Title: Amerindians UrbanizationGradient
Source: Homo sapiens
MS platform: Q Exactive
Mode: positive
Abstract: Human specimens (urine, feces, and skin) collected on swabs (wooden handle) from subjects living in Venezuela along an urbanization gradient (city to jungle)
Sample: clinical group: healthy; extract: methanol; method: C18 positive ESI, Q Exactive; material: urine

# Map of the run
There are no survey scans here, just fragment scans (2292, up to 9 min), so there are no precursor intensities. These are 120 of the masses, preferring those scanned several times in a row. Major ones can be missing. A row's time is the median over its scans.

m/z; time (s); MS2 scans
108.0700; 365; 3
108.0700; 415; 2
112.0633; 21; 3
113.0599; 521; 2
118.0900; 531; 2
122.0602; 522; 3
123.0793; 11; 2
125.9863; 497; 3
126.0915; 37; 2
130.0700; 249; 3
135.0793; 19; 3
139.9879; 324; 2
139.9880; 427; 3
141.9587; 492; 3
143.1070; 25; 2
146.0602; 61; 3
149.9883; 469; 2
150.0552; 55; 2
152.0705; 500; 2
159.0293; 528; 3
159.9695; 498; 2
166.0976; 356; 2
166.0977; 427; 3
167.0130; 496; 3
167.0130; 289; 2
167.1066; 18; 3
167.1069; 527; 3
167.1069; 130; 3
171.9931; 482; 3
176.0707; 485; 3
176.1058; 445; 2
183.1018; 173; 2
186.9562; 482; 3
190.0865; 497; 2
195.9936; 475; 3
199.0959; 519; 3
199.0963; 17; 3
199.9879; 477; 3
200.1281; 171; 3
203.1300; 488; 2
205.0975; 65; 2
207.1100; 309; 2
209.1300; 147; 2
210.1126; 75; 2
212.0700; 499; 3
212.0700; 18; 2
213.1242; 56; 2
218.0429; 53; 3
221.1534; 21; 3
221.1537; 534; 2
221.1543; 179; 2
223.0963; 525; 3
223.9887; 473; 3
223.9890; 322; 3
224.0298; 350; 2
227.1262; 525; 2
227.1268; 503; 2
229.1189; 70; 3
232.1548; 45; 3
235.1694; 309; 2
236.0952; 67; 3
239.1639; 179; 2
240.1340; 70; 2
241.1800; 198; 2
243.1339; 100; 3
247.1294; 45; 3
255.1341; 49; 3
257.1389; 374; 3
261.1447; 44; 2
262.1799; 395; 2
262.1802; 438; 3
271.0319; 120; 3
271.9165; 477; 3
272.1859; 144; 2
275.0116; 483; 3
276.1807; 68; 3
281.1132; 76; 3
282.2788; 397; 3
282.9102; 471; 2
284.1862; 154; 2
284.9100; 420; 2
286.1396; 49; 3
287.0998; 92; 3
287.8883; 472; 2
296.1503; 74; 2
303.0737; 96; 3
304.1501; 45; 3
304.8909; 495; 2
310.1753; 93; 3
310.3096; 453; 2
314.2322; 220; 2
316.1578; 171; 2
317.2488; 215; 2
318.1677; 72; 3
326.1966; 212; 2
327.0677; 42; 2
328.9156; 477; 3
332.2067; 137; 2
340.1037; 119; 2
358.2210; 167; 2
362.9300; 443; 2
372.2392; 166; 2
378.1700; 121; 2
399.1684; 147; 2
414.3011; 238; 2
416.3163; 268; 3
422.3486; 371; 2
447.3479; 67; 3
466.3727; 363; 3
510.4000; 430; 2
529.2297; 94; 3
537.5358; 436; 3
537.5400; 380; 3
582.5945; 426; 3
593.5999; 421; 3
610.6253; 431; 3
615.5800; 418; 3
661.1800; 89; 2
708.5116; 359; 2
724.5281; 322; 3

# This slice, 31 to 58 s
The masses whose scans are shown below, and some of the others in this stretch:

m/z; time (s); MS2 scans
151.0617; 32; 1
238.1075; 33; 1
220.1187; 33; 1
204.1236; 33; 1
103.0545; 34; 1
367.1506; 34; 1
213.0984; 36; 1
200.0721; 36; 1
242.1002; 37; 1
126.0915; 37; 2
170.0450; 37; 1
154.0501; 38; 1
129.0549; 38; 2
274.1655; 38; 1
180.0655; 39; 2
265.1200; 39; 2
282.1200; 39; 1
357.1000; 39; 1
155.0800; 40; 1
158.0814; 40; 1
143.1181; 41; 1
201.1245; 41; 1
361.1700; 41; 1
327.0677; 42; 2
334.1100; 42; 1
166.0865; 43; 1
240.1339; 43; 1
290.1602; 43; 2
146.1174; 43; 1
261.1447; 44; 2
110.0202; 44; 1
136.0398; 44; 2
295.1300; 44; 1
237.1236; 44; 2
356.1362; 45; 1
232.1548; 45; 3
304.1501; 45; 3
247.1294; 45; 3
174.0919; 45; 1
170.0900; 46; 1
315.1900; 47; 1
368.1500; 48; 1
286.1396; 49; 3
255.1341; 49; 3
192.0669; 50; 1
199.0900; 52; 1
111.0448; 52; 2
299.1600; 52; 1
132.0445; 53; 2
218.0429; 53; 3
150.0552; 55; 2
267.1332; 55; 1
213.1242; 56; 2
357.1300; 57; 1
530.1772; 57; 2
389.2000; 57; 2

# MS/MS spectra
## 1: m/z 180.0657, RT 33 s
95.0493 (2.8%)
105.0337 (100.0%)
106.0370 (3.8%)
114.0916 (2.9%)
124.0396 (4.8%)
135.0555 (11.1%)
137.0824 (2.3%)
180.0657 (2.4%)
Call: Composition C9H10NO3+; not identified further.
Peaks: 180.0657 precursor; 124.0396 C6H6NO2+ (C3H4O lost); 105.0337 C7H5O+ (C2H5NO2 lost)

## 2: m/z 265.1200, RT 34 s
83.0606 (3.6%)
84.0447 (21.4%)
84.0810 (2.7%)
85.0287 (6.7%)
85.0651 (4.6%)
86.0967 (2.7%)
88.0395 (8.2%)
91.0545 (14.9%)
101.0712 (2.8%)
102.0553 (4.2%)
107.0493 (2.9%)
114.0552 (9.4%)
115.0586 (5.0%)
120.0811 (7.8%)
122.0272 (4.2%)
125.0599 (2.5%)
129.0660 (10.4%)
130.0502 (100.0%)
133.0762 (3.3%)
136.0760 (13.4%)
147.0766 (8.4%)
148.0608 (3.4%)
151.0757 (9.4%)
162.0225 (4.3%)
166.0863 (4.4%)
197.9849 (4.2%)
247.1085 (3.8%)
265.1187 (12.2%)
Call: Level 3: C13H16N2O4 | [M+H]+ | Phenylacetylglutamine or isomer | NC(=O)CCC(NC(=O)Cc1ccccc1)C(=O)O.
Peaks: 265.1187 precursor; 247.1085 C13H15N2O3+ (H2O lost); 147.0766 C5H11N2O3+; 136.0760 C8H10NO+; 130.0502 C5H8NO3+; 129.0660 C5H9N2O2+; 102.0553 C4H8NO2+; 101.0712 C4H9N2O+; 91.0545 C7H7+; 84.0447 C4H6NO+; 83.0606 C4H7N2+

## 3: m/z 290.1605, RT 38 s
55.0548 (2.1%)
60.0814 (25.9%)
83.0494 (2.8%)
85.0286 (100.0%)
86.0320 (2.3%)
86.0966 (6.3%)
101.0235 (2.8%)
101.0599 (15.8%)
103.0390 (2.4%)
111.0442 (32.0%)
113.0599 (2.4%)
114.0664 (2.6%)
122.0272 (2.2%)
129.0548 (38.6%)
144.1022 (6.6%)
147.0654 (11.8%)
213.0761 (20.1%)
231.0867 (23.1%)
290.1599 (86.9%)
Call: C13H23NO6, seen as [M+H]+: CAR 6:1;O2.
Peaks: 290.1599 precursor; 231.0867 C10H15O6+ (C3H9N lost); 213.0761 C10H13O5+; 144.1022 C7H14NO2+; 129.0548 C6H9O3+; 111.0442 C6H7O2+; 103.0390 C4H7O3+; 101.0599 C5H9O2+; 85.0286 C4H5O2+; 83.0494 C5H7O+; 60.0814 C3H10N+; 55.0548 C4H7+

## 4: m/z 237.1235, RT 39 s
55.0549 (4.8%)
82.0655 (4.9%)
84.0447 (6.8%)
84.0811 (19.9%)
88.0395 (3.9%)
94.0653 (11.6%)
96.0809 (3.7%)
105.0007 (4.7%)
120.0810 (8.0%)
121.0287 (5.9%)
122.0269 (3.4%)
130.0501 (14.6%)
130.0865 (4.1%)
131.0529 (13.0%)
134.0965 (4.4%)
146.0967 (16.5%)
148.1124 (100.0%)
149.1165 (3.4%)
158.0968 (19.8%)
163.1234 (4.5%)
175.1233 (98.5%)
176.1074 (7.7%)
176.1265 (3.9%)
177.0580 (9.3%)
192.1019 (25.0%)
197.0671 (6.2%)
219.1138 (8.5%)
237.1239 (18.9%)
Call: Composition C12H17N2O3+; not identified further.
Ranked candidates for C12H18N2O4 [M+H-H2O]+: pyrraline, NC(CCCCn1c(C=O)ccc1CO)C(=O)O: 25%; not listed: 75%
Peaks: 237.1239 precursor; 219.1138 C12H15N2O2+ (H2O lost); 192.1019 C11H14NO2+ (CH3NO lost); 176.1074 C11H14NO+ (CH3NO2 lost); 175.1233 C11H15N2+ (CH2O3 lost); 163.1234 C10H15N2+ (C2H2O3 lost); 158.0968 C11H12N+ (CH5NO3 lost); 148.1124 C10H14N+ (C2H3NO3 lost); 146.0967 C10H12N+ (C2H5NO3 lost); 134.0965 C9H12N+; 130.0865 C6H12NO2+; 130.0501 C5H8NO3+; 121.0287 C7H5O2+; 120.0810 C8H10N+; 94.0653 C6H8N+; 84.0811 C5H10N+; 84.0447 C4H6NO+; 82.0655 C5H8N+; 55.0549 C4H7+

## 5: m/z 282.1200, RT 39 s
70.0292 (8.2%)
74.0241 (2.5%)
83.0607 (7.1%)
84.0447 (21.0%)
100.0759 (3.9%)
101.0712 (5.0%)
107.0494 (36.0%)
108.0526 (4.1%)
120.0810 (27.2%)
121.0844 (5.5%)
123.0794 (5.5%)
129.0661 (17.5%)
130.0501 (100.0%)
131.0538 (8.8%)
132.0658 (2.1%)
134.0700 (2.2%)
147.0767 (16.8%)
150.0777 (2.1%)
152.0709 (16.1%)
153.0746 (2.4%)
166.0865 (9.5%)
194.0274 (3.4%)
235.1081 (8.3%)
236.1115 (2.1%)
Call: Ion C11H16N5O4+, likely [M+H]+ of C11H15N5O4; structure open.
Peaks: 166.0865 C9H12NO2+; 152.0709 C8H10NO2+; 147.0767 C5H11N2O3+; 130.0501 C5H8NO3+; 129.0661 C5H9N2O2+; 120.0810 C8H10N+; 107.0494 C7H7O+; 101.0712 C4H9N2O+; 84.0447 C4H6NO+; 83.0607 C4H7N2+; 70.0292 C3H4NO+

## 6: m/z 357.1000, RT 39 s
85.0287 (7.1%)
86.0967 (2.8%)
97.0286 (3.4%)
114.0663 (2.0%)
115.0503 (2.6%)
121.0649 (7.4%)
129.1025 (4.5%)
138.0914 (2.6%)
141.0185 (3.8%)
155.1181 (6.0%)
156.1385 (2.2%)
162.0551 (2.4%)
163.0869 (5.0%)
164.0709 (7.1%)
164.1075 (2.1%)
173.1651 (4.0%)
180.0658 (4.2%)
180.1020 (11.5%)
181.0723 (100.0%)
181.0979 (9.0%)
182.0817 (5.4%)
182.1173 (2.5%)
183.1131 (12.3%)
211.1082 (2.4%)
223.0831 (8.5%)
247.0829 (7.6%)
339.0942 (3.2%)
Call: Fragments with one fitting formula: 155.1181 C8H15N2O+, 121.0649 C8H9O+, 85.0287 C4H5O2+.

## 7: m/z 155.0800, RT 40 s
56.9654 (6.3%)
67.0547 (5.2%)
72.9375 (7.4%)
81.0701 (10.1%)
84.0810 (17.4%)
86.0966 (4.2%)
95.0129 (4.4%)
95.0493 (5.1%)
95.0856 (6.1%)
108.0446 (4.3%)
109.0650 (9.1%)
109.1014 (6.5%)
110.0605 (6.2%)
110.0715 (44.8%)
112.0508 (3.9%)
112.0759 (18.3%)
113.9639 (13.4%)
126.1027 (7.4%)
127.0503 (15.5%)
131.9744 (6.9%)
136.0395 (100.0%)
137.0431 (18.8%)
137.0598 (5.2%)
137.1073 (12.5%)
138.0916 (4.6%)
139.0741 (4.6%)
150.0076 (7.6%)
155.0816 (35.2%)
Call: Fragments with one fitting formula: 127.0503 C5H7N2O2+, 112.0759 C6H10NO+, 110.0715 C5H8N3+, 110.0605 C6H8NO+, 109.0650 C7H9O+, 95.0493 C6H7O+, 84.0810 C5H10N+, 81.0701 C6H9+, 67.0547 C5H7+. Commonly read as 110.0715 (histidine immonium), 84.0810 (lysine or pipecolate immonium), though other structures fit.

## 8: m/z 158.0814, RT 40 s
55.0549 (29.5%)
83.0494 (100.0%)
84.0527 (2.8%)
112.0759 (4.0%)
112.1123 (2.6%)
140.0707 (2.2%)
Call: Composition C7H12NO3+; not identified further.
Peaks: 112.0759 C6H10NO+ (CH2O2 lost); 83.0494 C5H7O+ (C2H5NO2 lost); 55.0549 C4H7+

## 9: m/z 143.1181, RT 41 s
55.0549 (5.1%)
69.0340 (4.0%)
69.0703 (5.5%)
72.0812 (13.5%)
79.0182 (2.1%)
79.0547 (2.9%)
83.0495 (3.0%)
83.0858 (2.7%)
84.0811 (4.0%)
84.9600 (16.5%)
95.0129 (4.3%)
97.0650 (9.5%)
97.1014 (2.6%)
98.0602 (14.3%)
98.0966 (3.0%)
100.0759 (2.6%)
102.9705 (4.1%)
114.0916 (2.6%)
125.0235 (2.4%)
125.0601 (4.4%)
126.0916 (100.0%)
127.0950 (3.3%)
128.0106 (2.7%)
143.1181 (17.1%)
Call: Composition C7H15N2O+; not identified further.
Peaks: 143.1181 precursor; 126.0916 C7H12NO+ (NH3 lost); 98.0602 C5H8NO+ (C2H7N lost); 97.0650 C6H9O+ (CH6N2 lost); 84.0811 C5H10N+ (C2H5NO lost); 72.0812 C4H10N+ (C3H5NO lost); 69.0703 C5H9+ (C2H6N2O lost); 55.0549 C4H7+ (C3H8N2O lost)

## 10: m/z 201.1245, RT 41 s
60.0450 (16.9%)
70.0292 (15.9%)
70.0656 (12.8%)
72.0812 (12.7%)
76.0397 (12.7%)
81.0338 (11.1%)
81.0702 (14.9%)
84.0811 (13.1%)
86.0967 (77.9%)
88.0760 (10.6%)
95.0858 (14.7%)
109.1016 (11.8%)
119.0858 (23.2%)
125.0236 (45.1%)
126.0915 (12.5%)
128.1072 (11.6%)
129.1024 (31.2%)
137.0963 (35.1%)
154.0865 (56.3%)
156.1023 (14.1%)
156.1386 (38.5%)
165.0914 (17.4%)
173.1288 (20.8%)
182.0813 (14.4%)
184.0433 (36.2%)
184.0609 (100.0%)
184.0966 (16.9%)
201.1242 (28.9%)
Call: Best ion formula, uncertain: C9H17N2O3+. This scan alone may not settle the call.
Peaks: 201.1242 precursor; 184.0966 C9H14NO3+ (NH3 lost); 173.1288 C8H17N2O2+ (CO lost); 156.1023 C8H14NO2+ (CH3NO lost); 154.0865 C8H12NO2+ (CH5NO lost); 129.1024 C6H13N2O+ (C3H4O2 lost); 128.1072 C7H14NO+ (C2H3NO2 lost); 126.0915 C7H12NO+ (C2H5NO2 lost); 109.1016 C8H13+ (CH4N2O3 lost); 95.0858 C7H11+; 88.0760 C4H10NO+; 86.0967 C5H12N+; 84.0811 C5H10N+; 81.0702 C6H9+; 81.0338 C5H5O+; 76.0397 C2H6NO2+; 72.0812 C4H10N+; 70.0656 C4H8N+; 70.0292 C3H4NO+; 60.0450 C2H6NO+

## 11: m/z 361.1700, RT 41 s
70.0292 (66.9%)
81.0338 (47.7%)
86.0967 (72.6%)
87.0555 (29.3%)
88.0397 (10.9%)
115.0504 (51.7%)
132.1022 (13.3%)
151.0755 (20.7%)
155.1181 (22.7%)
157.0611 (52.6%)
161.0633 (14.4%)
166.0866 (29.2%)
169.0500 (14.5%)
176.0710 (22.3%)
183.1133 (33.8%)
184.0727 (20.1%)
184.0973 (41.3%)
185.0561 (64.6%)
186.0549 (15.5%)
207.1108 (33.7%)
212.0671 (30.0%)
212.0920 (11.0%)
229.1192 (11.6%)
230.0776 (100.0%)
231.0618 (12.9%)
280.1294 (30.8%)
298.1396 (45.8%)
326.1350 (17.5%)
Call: Ion C14H25N4O7+, likely [M+H]+ of C14H24N4O7; structure open.
Peaks: 326.1350 C14H20N3O6+ (H2O + NH3 lost); 298.1396 C13H20N3O5+ (CH5NO2 lost); 280.1294 C13H18N3O4+; 231.0618 C8H11N2O6+; 230.0776 C8H12N3O5+; 229.1192 C10H17N2O4+; 212.0920 C10H14NO4+; 212.0671 C8H10N3O4+; 186.0549 C11H8NO2+; 185.0561 C7H9N2O4+; 184.0973 C9H14NO3+; 183.1133 C9H15N2O2+; 176.0710 C10H10NO2+; 169.0500 C8H9O4+; 166.0866 C9H12NO2+; 157.0611 C6H9N2O3+; 155.1181 C8H15N2O+; 151.0755 C9H11O2+; 132.1022 C6H14NO2+; 115.0504 C4H7N2O2+; 88.0397 C3H6NO2+; 87.0555 C3H7N2O+; 86.0967 C5H12N+; 81.0338 C5H5O+; 70.0292 C3H4NO+

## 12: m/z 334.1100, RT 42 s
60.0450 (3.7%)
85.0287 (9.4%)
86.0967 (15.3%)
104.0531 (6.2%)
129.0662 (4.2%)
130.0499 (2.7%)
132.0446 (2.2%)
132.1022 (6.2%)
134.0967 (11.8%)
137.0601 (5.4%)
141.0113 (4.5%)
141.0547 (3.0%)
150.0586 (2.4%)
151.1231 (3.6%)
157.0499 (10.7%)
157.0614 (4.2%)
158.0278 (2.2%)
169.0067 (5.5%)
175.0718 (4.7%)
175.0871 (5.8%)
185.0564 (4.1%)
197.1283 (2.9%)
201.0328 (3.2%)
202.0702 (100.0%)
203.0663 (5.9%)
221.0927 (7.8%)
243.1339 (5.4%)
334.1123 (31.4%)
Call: Fragments with one fitting formula: 157.0499 C7H9O4+, 134.0967 C9H12N+, 132.1022 C6H14NO2+, 86.0967 C5H12N+, 85.0287 C4H5O2+. Commonly read as 86.0967 (leucine or isoleucine immonium), though other structures fit.

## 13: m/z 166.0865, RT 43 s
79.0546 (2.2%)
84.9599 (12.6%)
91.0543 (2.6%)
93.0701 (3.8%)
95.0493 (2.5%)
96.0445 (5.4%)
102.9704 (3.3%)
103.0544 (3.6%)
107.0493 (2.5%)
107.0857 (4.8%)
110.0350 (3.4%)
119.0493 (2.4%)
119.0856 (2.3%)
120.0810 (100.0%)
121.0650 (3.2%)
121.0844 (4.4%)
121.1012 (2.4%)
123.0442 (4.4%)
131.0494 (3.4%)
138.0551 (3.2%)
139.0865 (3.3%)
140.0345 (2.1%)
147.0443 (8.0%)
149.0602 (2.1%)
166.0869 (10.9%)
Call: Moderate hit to Phenylalanine, NC(Cc1ccccc1)C(=O)O; C9H11NO2 as [M+H]+. The formula is firmer than the structure.
Peaks: 166.0869 precursor; 131.0494 C9H7O+ (H2O + NH3 lost); 120.0810 C8H10N+ (CH2O2 lost); 107.0493 C7H7O+ (C2H5NO lost); 103.0544 C8H7+ (CH5NO2 lost); 93.0701 C7H9+ (C2H3NO2 lost); 91.0543 C7H7+ (C2H5NO2 lost); 79.0546 C6H7+ (C3H5NO2 lost)

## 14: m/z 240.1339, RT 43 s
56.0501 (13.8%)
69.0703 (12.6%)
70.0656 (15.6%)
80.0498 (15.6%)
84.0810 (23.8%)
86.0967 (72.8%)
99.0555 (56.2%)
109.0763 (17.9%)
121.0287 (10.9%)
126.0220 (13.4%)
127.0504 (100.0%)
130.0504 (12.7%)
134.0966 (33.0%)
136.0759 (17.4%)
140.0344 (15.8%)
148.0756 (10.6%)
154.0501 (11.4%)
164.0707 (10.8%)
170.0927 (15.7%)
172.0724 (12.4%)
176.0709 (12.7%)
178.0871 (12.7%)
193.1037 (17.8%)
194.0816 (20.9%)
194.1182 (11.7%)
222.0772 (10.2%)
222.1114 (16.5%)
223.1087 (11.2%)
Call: Level 4: C11H18N3O3+.
Peaks: 223.1087 C11H15N2O3+ (NH3 lost); 194.0816 C10H12NO3+ (CH6N2 lost); 178.0871 C10H12NO2+ (CH6N2O lost); 176.0709 C10H10NO2+; 172.0724 C6H10N3O3+ (C5H8 lost); 170.0927 C7H12N3O2+ (C4H6O lost); 164.0707 C9H10NO2+ (C2H8N2O lost); 154.0501 C7H8NO3+ (C4H10N2 lost); 148.0756 C9H10NO+ (C2H8N2O2 lost); 140.0344 C6H6NO3+; 136.0759 C8H10NO+; 134.0966 C9H12N+; 130.0504 C5H8NO3+; 127.0504 C5H7N2O2+; 121.0287 C7H5O2+; 109.0763 C6H9N2+; 99.0555 C4H7N2O+; 86.0967 C5H12N+; 84.0810 C5H10N+; 80.0498 C5H6N+; 70.0656 C4H8N+; 69.0703 C5H9+; 56.0501 C3H6N+

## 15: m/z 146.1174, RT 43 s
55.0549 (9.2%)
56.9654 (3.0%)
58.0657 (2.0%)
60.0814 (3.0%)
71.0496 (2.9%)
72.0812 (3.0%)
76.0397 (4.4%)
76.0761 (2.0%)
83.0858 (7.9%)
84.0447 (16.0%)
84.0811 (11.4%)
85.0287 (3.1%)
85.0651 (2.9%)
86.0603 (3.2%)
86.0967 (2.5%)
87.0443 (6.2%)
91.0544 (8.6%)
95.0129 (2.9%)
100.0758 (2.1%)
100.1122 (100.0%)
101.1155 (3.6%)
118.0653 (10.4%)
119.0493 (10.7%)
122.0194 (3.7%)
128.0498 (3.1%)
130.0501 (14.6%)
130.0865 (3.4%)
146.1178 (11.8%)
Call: Composition C7H16NO2+; not identified further.
Peaks: 146.1178 precursor; 100.1122 C6H14N+ (CH2O2 lost); 87.0443 C4H7O2+ (C3H9N lost); 84.0811 C5H10N+ (C2H6O2 lost); 84.0447 C4H6NO+; 83.0858 C6H11+ (CH5NO2 lost); 76.0397 C2H6NO2+ (C5H10 lost); 55.0549 C4H7+ (C3H9NO2 lost)

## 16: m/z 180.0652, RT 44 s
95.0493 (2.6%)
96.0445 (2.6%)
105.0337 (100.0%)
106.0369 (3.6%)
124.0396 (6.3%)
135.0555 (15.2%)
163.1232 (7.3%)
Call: Composition C9H10NO3+; not identified further. Likely class: Benzene and substituted derivatives.
Peaks: 124.0396 C6H6NO2+ (C3H4O lost); 105.0337 C7H5O+ (C2H5NO2 lost)

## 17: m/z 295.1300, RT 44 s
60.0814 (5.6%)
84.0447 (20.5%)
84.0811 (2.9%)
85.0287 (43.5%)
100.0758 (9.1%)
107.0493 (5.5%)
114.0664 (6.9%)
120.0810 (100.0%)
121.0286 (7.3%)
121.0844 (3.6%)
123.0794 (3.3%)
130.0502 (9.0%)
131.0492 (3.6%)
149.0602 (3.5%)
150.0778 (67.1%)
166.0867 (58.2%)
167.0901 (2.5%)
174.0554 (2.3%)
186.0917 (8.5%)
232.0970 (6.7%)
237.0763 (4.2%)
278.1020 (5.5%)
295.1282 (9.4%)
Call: [M+H]+ of C14H18N2O5, probably Glutamylphenylalanine, NC(CCC(=O)NC(Cc1ccccc1)C(=O)O)C(=O)O.
Ranked candidates for C14H18N2O5 [M+H]+: Glutamylphenylalanine, NC(CCC(=O)NC(Cc1ccccc1)C(=O)O)C(=O)O: 74%; not listed: 26%
Peaks: 295.1282 precursor; 278.1020 C14H16NO5+ (NH3 lost); 237.0763 C12H13O5+ (C2H6N2 lost); 232.0970 C13H14NO3+ (CH5NO2 lost); 186.0917 C12H12NO+; 166.0867 C9H12NO2+ (*NC(Cc1ccccc1)C(=O)O); 130.0502 C5H8NO3+ (*C(=O)CCC(N)C(=O)O); 121.0286 C7H5O2+; 120.0810 C8H10N+ phenylalanine immonium; 107.0493 C7H7O+; 100.0758 C5H10NO+; 85.0287 C4H5O2+; 84.0447 C4H6NO+; 60.0814 C3H10N+

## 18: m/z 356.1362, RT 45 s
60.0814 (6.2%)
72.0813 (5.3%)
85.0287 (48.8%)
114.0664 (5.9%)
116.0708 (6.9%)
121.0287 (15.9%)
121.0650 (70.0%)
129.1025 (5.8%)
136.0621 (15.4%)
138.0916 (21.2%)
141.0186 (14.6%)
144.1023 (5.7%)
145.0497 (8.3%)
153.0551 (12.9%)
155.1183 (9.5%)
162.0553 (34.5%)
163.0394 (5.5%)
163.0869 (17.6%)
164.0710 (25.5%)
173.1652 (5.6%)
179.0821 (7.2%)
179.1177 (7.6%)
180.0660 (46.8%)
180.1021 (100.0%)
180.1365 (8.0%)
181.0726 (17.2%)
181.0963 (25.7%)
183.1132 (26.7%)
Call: Best ion formula, uncertain: C16H22NO8+. This scan alone may not settle the call.
Peaks: 180.1021 C10H14NO2+; 180.0660 C9H10NO3+; 164.0710 C9H10NO2+; 163.0394 C9H7O3+; 162.0553 C9H8NO2+; 153.0551 C8H9O3+; 145.0497 C6H9O4+; 144.1023 C7H14NO2+; 141.0186 C6H5O4+; 138.0916 C8H12NO+; 121.0650 C8H9O+; 121.0287 C7H5O2+; 116.0708 C5H10NO2+; 85.0287 C4H5O2+; 72.0813 C4H10N+; 60.0814 C3H10N+

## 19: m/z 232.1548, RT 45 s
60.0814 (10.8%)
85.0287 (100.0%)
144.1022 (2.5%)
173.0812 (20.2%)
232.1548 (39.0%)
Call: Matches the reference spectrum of CAR 4:0: C11H22NO4, ion [M]+. Branching and the place of the chain on the backbone are not determined.
Peaks: 232.1548 precursor; 173.0812 C8H13O4+ (C3H9N lost); 144.1022 C7H14NO2+ (C4H8O2 lost); 85.0287 C4H5O2+; 60.0814 C3H10N+

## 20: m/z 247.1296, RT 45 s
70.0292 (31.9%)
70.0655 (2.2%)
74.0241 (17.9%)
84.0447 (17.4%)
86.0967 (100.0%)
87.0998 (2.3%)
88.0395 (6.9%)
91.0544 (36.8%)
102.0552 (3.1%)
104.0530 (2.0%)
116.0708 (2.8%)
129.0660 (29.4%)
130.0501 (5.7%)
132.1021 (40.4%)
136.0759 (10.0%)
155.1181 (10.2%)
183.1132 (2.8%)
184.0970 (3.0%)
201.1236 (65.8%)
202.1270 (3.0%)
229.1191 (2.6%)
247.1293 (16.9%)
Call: Ion C10H19N2O5+, likely [M+H]+ of C10H18N2O5; structure open.
Ranked candidates for C10H18N2O5 [M+H]+: beta-Aspartylleucine, CC(C)CC(NC(=O)CC(N)C(=O)O)C(=O)O: 43%; Asp-Ile, CCC(C)C(NC(=O)C(N)CC(=O)O)C(=O)O: 3%; not listed: 54%
Peaks: 247.1293 precursor; 201.1236 C9H17N2O3+ (CH2O2 lost); 155.1181 C8H15N2O+ (C2H4O4 lost); 136.0759 C8H10NO+; 132.1021 C6H14NO2+; 130.0501 C5H8NO3+; 129.0660 C5H9N2O2+; 91.0544 C7H7+; 88.0395 C3H6NO2+; 86.0967 C5H12N+; 84.0447 C4H6NO+; 74.0241 C2H4NO2+; 70.0292 C3H4NO+

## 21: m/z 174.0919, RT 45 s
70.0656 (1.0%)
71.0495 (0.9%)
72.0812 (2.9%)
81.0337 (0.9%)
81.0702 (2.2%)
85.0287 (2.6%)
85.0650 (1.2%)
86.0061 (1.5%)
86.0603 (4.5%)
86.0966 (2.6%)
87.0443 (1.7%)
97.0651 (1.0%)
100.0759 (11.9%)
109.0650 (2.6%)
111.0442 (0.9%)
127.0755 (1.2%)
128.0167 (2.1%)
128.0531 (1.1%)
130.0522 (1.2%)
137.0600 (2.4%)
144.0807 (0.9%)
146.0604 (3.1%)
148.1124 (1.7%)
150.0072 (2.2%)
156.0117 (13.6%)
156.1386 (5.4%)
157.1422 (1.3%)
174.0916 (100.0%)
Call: Best ion formula, uncertain: C11H12NO+. This scan alone may not settle the call.

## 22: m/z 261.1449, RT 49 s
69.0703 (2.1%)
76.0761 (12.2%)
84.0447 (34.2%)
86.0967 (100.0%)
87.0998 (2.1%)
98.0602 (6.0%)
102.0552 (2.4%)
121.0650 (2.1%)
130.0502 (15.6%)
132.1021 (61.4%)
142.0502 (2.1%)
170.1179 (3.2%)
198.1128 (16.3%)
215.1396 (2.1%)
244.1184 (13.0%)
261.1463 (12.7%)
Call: C11H20N2O5, seen as [M+H]+. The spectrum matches gamma-Glutamylleucine, CC(C)CC(N=C(O)CCC(N)C(=O)O)C(=O)O (MSI level 2). A positional isomer or stereoisomer could give the same spectrum.
Peaks: 261.1463 precursor; 244.1184 C11H18NO5+ (NH3 lost); 198.1128 C10H16NO3+ (CH5NO2 lost); 170.1179 C9H16NO2+ (C2H5NO3 lost); 142.0502 C6H8NO3+; 132.1021 C6H14NO2+; 130.0502 C5H8NO3+; 102.0552 C4H8NO2+; 86.0967 C5H12N+; 84.0447 C4H6NO+

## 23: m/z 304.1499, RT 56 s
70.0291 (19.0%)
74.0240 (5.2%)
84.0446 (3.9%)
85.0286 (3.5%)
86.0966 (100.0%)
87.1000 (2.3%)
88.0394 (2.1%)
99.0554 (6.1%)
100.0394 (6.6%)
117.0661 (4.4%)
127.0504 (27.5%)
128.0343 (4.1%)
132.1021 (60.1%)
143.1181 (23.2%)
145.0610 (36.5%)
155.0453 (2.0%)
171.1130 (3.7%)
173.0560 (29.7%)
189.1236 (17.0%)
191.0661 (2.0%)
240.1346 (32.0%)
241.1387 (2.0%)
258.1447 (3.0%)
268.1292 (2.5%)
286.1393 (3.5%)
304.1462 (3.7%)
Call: Ion C12H22N3O6+, likely [M+H]+ of C12H21N3O6; structure open.
Ranked candidates for C12H21N3O6 [M+H]+: Asp-Gly-Leu, CC(C)CC(NC(=O)CNC(=O)C(N)CC(=O)O)C(=O)O: 17%; Asp-Gly-Ile, CCC(C)C(NC(=O)CNC(=O)C(N)CC(=O)O)C(=O)O: 9%; not listed: 74%
Peaks: 240.1346 C11H18N3O3+ (CH2O2 + H2O lost); 189.1236 C8H17N2O3+; 173.0560 C6H9N2O4+; 145.0610 C5H9N2O3+; 143.1181 C7H15N2O+; 132.1021 C6H14NO2+; 128.0343 C5H6NO3+; 127.0504 C5H7N2O2+; 117.0661 C4H9N2O2+; 100.0394 C4H6NO2+; 99.0554 C4H7N2O+; 86.0966 C5H12N+; 74.0240 C2H4NO2+; 70.0291 C3H4NO+

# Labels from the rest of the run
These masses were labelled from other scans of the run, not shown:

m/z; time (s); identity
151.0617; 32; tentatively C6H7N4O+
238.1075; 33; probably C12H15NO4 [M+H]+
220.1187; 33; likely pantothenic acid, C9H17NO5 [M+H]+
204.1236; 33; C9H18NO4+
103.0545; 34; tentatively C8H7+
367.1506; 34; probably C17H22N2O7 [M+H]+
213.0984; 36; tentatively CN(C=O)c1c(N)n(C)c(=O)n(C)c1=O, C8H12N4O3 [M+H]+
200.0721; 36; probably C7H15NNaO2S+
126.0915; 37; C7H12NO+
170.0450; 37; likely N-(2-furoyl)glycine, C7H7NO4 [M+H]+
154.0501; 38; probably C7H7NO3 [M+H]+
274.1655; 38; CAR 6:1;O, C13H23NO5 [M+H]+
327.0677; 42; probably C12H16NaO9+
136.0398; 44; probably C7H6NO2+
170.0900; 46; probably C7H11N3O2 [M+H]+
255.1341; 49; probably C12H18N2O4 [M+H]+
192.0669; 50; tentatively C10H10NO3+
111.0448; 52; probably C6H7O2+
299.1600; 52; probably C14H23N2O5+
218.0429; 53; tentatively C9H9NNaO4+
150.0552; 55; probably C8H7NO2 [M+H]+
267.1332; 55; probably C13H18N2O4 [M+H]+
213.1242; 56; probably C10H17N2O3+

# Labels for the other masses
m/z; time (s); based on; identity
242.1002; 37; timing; probably [M+Na]+ of the molecule that gives 220.1187 (likely pantothenic acid)
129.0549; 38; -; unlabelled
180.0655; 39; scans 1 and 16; C9H10NO3+
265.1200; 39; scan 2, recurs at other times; tentatively Phenylacetylglutamine or an isomer, C13H16N2O4 [M+H]+ (perhaps background, or a peak's tail)
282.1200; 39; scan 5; probably C11H15N5O4 [M+H]+
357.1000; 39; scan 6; unlabelled
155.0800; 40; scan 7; unlabelled
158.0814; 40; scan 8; C7H12NO3+
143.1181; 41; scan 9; C7H15N2O+
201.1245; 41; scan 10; tentatively C9H17N2O3+
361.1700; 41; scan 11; probably C14H24N4O7 [M+H]+
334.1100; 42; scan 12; unlabelled
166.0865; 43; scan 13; tentatively Phenylalanine or an isomer, C9H11NO2 [M+H]+
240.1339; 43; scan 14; C11H18N3O3+
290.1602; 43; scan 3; putatively CAR 6:1;O2, C13H23NO6 [M+H]+
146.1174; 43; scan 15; C7H16NO2+
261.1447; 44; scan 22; putatively gamma-Glutamylleucine or an isomer, C11H20N2O5 [M+H]+
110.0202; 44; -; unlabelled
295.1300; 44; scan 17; likely Glutamylphenylalanine, C14H18N2O5 [M+H]+
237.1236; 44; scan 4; C12H17N2O3+
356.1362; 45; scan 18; tentatively C16H22NO8+
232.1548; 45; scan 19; putatively CAR 4:0, C11H22NO4 [M]+
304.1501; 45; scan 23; probably C12H21N3O6 [M+H]+
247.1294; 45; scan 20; probably C10H18N2O5 [M+H]+
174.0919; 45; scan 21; tentatively C11H12NO+
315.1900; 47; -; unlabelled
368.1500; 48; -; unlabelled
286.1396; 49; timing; probably [M+H-H2O]+ of the molecule that gives 304.1501 (C12H21N3O6)
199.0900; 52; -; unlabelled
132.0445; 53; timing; probably [M+H-H2O]+ of the molecule that gives 150.0552 (C8H7NO2)
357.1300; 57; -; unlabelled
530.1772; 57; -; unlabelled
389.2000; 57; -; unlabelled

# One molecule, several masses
- At 33 s, 2 masses probably come from one molecule, likely pantothenic acid (C9H17NO5): 220.1187 [M+H]+ and 242.1002 [M+Na]+.
- At 45 s, 2 masses probably come from one molecule, C12H21N3O6: 304.1501 [M+H]+ and 286.1396 [M+H-H2O]+.
- At 55 s, 2 masses probably come from one molecule, C8H7NO2: 150.0552 [M+H]+ and 132.0445 [M+H-H2O]+.